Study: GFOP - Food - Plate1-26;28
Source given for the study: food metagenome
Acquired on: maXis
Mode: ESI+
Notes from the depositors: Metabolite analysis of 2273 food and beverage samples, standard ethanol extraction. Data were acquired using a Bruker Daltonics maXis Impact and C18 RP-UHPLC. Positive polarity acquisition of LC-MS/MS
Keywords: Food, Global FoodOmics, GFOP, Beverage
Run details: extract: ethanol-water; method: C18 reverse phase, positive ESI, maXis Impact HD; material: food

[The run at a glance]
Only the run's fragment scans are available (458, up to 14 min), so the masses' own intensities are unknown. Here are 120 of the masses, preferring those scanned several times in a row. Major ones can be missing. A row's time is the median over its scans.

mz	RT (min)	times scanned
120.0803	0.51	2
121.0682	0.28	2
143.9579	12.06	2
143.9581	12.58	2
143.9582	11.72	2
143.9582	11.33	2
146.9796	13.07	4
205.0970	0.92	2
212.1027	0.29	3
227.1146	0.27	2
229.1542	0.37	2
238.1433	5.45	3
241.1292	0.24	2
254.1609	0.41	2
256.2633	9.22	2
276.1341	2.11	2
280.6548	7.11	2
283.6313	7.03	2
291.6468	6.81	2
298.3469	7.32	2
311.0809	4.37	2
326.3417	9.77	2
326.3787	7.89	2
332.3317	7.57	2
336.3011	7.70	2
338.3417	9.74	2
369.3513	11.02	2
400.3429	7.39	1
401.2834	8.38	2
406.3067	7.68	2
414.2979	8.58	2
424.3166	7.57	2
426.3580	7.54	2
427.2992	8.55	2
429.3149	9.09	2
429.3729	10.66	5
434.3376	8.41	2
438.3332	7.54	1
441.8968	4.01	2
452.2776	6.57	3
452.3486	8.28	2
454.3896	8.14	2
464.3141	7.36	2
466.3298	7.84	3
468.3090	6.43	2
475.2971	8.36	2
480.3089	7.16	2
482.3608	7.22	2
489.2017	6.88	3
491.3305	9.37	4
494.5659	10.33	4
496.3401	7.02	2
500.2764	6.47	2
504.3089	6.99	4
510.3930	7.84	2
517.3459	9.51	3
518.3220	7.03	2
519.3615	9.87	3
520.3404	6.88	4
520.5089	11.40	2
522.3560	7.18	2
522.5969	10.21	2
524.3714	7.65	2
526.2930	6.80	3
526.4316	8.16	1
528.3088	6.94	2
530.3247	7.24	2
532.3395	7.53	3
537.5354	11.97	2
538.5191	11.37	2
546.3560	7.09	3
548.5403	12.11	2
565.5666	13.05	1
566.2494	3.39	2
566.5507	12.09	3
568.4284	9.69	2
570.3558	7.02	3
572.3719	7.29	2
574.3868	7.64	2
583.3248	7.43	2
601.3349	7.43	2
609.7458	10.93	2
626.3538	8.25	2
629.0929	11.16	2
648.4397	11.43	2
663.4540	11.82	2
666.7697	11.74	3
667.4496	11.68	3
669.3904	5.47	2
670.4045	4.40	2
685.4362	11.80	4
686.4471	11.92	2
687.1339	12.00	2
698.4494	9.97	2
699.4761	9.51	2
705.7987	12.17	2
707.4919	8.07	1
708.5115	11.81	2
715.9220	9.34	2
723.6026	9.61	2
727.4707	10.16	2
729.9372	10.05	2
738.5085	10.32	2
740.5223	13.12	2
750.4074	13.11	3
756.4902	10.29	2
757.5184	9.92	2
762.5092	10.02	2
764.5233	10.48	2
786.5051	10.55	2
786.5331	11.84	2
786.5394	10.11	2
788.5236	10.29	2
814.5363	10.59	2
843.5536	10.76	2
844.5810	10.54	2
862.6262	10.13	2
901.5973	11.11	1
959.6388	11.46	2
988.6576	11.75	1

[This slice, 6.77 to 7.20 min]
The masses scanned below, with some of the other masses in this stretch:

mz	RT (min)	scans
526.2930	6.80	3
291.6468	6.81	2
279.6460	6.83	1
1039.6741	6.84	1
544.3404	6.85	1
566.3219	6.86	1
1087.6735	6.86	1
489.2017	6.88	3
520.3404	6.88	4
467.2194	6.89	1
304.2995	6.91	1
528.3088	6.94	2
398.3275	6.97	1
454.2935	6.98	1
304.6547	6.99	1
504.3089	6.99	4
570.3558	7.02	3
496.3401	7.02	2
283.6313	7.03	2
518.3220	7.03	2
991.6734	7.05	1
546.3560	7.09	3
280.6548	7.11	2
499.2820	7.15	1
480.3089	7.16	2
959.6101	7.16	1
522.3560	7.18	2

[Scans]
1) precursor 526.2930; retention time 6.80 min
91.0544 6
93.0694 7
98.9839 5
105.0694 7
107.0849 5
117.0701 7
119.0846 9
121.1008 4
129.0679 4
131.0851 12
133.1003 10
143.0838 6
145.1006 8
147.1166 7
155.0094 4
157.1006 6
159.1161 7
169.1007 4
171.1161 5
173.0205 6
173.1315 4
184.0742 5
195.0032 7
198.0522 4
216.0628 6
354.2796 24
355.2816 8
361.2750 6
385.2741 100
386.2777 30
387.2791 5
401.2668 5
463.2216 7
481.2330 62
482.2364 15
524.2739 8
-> [M+H]+ of LPE 22:6, C27H44NO7P (rule-based lipid annotation).
Fragment ions: 91.0544 = C7H7+ | 93.0694 = C7H9+ | 98.9839 = H4O4P+ | 105.0694 = C8H9+ | 107.0849 = C8H11+ | 117.0701 = C9H9+ | 119.0846 = C9H11+ | 131.0851 = C10H11+ | 133.1003 = C10H13+ | 145.1006 = C11H13+ | 147.1166 = C11H15+ | 157.1006 = C12H13+ | 159.1161 = C12H15+ | 171.1161 = C13H15+ | 173.0205 = C3H10O6P+ | 216.0628 = C5H15NO6P+ | 385.2741 = C25H37O3+ | 401.2668 = C25H37O4+ | 463.2216 = C25H36O6P+ | 481.2330 = C25H38O7P+

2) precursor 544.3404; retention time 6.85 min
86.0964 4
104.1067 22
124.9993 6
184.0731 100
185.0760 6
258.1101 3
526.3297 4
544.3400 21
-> LPC 20:4, C28H50NO7P, [M+H]+; lysophosphatidylcholine by its class-specific fragments.
Fragment ions: 104.1067 = C5H14NO+ | 124.9993 = C2H6O4P+ | 184.0731 = C5H15NO4P+ | 544.3400 = C28H51NO7P+ (precursor)

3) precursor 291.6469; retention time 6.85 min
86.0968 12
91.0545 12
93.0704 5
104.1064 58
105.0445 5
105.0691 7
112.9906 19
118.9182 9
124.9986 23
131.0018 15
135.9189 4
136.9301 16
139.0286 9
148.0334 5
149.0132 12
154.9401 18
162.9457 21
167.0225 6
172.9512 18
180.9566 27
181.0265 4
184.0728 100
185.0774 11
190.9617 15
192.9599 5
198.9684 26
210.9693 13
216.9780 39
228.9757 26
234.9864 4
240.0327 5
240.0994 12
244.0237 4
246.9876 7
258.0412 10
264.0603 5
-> By mass alone: 91.0545 C7H7+, 86.0968 C5H12N+.

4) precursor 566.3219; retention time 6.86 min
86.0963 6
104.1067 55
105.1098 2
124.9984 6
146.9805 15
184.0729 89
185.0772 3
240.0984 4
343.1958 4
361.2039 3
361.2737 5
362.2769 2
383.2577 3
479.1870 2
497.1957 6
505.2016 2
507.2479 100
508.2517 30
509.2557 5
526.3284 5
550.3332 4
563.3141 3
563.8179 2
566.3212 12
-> Comes out with scan 2, and together they fit one molecule, C28H50NO7P, as [M+H]+ there and [M+Na]+ here. A weak lead: LPC 20:4, C28H50NO7P, [M+Na]+. (p = 0.57).
Fragment ions: 86.0963 = C5H12N+ | 104.1067 = C5H14NO+ | 146.9805 = C2H5NaO4P+ | 361.2737 = C23H37O3+ | 507.2479 = C25H41NaO7P+ | 526.3284 = C28H49NO6P+ | 566.3212 = C28H50NNaO7P+ (precursor)

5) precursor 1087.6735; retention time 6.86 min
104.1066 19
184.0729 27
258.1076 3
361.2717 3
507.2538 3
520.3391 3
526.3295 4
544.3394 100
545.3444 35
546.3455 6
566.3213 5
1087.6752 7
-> Elutes with scan 2, and together they fit one molecule, C28H50NO7P, as [M+H]+ there and [2M+H]+ here. So this ion is probably C56H101N2O14P2+.

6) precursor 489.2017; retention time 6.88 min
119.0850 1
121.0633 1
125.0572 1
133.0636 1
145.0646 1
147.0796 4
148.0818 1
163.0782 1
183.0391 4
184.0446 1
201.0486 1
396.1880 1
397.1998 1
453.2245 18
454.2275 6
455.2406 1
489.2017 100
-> Best ion formula, uncertain: C25H35ClNaO6+. (p = 0.70).
Fragment ions: 133.0636 = C9H9O+ | 145.0646 = C10H9O+ | 147.0796 = C10H11O+ | 453.2245 = C25H34NaO6+ | 489.2017 = C25H35ClNaO6+ (precursor)

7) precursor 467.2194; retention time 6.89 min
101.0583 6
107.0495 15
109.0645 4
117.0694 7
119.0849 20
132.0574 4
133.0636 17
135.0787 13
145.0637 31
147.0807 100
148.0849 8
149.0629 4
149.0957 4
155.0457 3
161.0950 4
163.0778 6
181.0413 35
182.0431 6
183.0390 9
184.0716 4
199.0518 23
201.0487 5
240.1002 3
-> Best ion formula, uncertain: C25H36ClO6+. This ion alone may not settle the call. (p = 0.69).
Fragment ions: 107.0495 = C7H7O+ | 109.0645 = C7H9O+ | 117.0694 = C9H9+ | 119.0849 = C9H11+ | 133.0636 = C9H9O+ | 145.0637 = C10H9O+ | 147.0807 = C10H11O+ | 149.0957 = C10H13O+ | 161.0950 = C11H13O+ | 181.0413 = C10H10ClO+ | 199.0518 = C10H12ClO2+

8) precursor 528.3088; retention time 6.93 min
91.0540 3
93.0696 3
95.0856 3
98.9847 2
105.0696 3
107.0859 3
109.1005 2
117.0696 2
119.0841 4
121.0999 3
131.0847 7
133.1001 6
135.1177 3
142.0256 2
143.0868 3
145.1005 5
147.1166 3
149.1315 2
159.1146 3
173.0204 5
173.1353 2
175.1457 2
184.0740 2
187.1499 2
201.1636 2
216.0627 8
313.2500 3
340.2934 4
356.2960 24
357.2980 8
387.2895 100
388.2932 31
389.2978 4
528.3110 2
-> lysophosphatidylethanolamine; LPE 22:5; C27H46NO7P; [M+H]+.
Fragment ions: 131.0847 = C10H11+ | 133.1001 = C10H13+ | 145.1005 = C11H13+ | 173.0204 = C3H10O6P+ | 216.0627 = C5H15NO6P+ | 387.2895 = C25H39O3+ | 528.3110 = C27H47NO7P+ (precursor)

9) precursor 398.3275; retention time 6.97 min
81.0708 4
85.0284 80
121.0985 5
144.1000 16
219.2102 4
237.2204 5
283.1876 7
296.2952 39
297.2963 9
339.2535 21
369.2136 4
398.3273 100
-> acylcarnitine; CAR 16:1; C23H43NO4; [M+H]+.
Fragment ions: 85.0284 = C4H5O2+ | 219.2102 = C16H27+ | 237.2204 = C16H29O+ | 398.3273 = C23H44NO4+ (precursor)

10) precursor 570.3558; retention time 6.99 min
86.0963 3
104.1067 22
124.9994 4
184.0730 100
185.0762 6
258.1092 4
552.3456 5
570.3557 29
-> Lipid: LPC 22:5 (C30H52NO7P, [M+H]+).
Fragment ions: 104.1067 = C5H14NO+ | 124.9994 = C2H6O4P+ | 184.0730 = C5H15NO4P+ | 570.3557 = C30H53NO7P+ (precursor)

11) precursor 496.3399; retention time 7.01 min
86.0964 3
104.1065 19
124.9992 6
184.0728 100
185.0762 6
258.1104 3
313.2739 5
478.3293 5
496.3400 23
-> lysophosphatidylcholine; LPC 16:0; C24H50NO7P; [M+H]+.
Fragment ions: 104.1065 = C5H14NO+ | 124.9992 = C2H6O4P+ | 184.0728 = C5H15NO4P+ | 313.2739 = C19H37O3+ | 478.3293 = C24H49NO6P+ | 496.3400 = C24H51NO7P+ (precursor)

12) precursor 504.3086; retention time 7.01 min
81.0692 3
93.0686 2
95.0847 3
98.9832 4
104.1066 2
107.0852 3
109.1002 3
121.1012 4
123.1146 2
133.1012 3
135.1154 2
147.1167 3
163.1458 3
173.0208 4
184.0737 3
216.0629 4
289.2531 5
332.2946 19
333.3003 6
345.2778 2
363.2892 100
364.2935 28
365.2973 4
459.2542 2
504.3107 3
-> Lipid: LPE 20:3 (C25H46NO7P, [M+H]+).
Fragment ions: 121.1012 = C9H13+ | 332.2946 = C22H38NO+ | 363.2892 = C23H39O3+ | 504.3107 = C25H47NO7P+ (precursor)

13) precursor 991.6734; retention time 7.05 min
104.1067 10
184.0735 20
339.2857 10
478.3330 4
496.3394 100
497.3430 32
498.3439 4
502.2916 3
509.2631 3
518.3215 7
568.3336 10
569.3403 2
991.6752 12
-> Comes out with scan 11, and together they fit one molecule, C24H50NO7P, as [M+H]+ there and [2M+H]+ here. That would make the ion C48H101N2O14P2+.
Fragment ions: 104.1067 = C5H14NO+ | 184.0735 = C5H15NO4P+ | 518.3215 = C26H49NO7P+ | 568.3336 = C23H56NO10P2+ | 991.6752 = C48H101N2O14P2+ (precursor)

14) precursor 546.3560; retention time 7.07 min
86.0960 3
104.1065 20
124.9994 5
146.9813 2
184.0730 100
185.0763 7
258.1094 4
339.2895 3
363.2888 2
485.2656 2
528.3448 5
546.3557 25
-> Probably LPC 20:3, C28H52NO7P, as [M+H]+. (p = 0.73).
Fragment ions: 104.1065 = C5H14NO+ | 124.9994 = C2H6O4P+ | 184.0730 = C5H15NO4P+ | 528.3448 = C28H51NO6P+ | 546.3557 = C28H53NO7P+ (precursor)

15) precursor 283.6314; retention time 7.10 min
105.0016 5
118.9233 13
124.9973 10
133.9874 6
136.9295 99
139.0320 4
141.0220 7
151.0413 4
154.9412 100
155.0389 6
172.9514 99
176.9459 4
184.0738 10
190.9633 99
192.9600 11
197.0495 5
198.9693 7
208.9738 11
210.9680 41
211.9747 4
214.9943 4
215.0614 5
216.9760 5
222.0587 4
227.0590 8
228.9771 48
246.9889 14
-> Likely inorganic or metal-containing ion. (p = 0.80)

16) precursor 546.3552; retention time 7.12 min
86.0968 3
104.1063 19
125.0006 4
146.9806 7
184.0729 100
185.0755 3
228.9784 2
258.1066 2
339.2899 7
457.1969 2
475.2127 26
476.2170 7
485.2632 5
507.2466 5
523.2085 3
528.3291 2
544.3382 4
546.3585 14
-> Probably LPC 20:3, C28H52NO7P, as [M+H]+. A better scan would help confirm this. (p = 0.77).
Fragment ions: 104.1063 = C5H14NO+ | 184.0729 = C5H15NO4P+ | 546.3585 = C28H53NO7P+ (precursor)

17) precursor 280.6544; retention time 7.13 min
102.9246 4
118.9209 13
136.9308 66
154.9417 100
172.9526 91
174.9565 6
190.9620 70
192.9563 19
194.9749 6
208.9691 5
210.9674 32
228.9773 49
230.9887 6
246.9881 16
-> Likely inorganic or metal-containing ion. (p = 0.80)

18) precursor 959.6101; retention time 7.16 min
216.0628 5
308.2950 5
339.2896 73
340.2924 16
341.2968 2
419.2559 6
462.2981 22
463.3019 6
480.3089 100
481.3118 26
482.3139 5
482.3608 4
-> Ion formula C46H93N2O14P2+; adduct and structure open. (p = 0.97).
Fragment ions: 216.0628 = C5H15NO6P+ | 308.2950 = C20H38NO+ | 339.2896 = C21H39O3+

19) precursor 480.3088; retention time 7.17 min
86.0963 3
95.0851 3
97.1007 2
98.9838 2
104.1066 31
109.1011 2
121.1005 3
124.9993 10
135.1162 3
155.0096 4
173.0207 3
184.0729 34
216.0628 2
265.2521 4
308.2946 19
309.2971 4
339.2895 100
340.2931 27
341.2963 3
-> Ion formula C23H47NO7P+; adduct and structure open. (p = 1.00).
Fragment ions: 104.1066 = C5H14NO+ | 124.9993 = C2H6O4P+ | 155.0096 = C3H8O5P+ | 184.0729 = C5H15NO4P+ | 308.2946 = C20H38NO+ | 339.2895 = C21H39O3+

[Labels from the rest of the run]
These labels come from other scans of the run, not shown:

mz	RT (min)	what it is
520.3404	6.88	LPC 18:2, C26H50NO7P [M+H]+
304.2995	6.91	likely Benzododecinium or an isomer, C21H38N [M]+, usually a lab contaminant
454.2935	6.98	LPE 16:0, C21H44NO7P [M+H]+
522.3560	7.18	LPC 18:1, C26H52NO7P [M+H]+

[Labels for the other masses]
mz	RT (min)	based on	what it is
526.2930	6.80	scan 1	LPE 22:6, C27H44NO7P [M+H]+
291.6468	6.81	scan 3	unassigned
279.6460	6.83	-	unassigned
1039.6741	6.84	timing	probably [2M+H]+ of the molecule that gives 520.3404 (LPC 18:2)
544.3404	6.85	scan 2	LPC 20:4, C28H50NO7P [M+H]+
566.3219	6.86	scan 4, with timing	probably [M+Na]+ of the molecule that gives 544.3404 (LPC 20:4)
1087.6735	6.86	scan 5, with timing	probably [2M+H]+ of the molecule that gives 544.3404 (LPC 20:4)
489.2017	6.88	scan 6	tentatively C25H35ClNaO6+
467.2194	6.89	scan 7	tentatively C25H36ClO6+
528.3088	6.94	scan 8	LPE 22:5, C27H46NO7P [M+H]+
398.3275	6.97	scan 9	CAR 16:1, C23H43NO4 [M+H]+
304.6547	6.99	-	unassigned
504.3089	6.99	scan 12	LPE 20:3, C25H46NO7P [M+H]+
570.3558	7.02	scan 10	LPC 22:5, C30H52NO7P [M+H]+
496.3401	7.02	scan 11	LPC 16:0, C24H50NO7P [M+H]+
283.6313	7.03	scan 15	probably an inorganic or metal-containing ion
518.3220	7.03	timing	probably [M+Na]+ of the molecule that gives 496.3401 (LPC 16:0)
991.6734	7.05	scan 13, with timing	probably [2M+H]+ of the molecule that gives 496.3401 (LPC 16:0)
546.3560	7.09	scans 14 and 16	likely LPC 20:3, C28H52NO7P [M+H]+
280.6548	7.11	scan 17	probably an inorganic or metal-containing ion
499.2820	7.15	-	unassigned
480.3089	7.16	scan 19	C23H47NO7P+
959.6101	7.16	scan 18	C46H93N2O14P2+

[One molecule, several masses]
- At 6.85 min, 3 masses probably come from one molecule, LPC 20:4 (C28H50NO7P): 544.3404 [M+H]+, 566.3219 [M+Na]+ and 1087.6735 [2M+H]+.
- At 6.88 min, 2 masses probably come from one molecule, LPC 18:2 (C26H50NO7P): 520.3404 [M+H]+ and 1039.6741 [2M+H]+.
- At 7.02 min, 3 masses probably come from one molecule, LPC 16:0 (C24H50NO7P): 496.3401 [M+H]+, 518.3220 [M+Na]+ and 991.6734 [2M+H]+.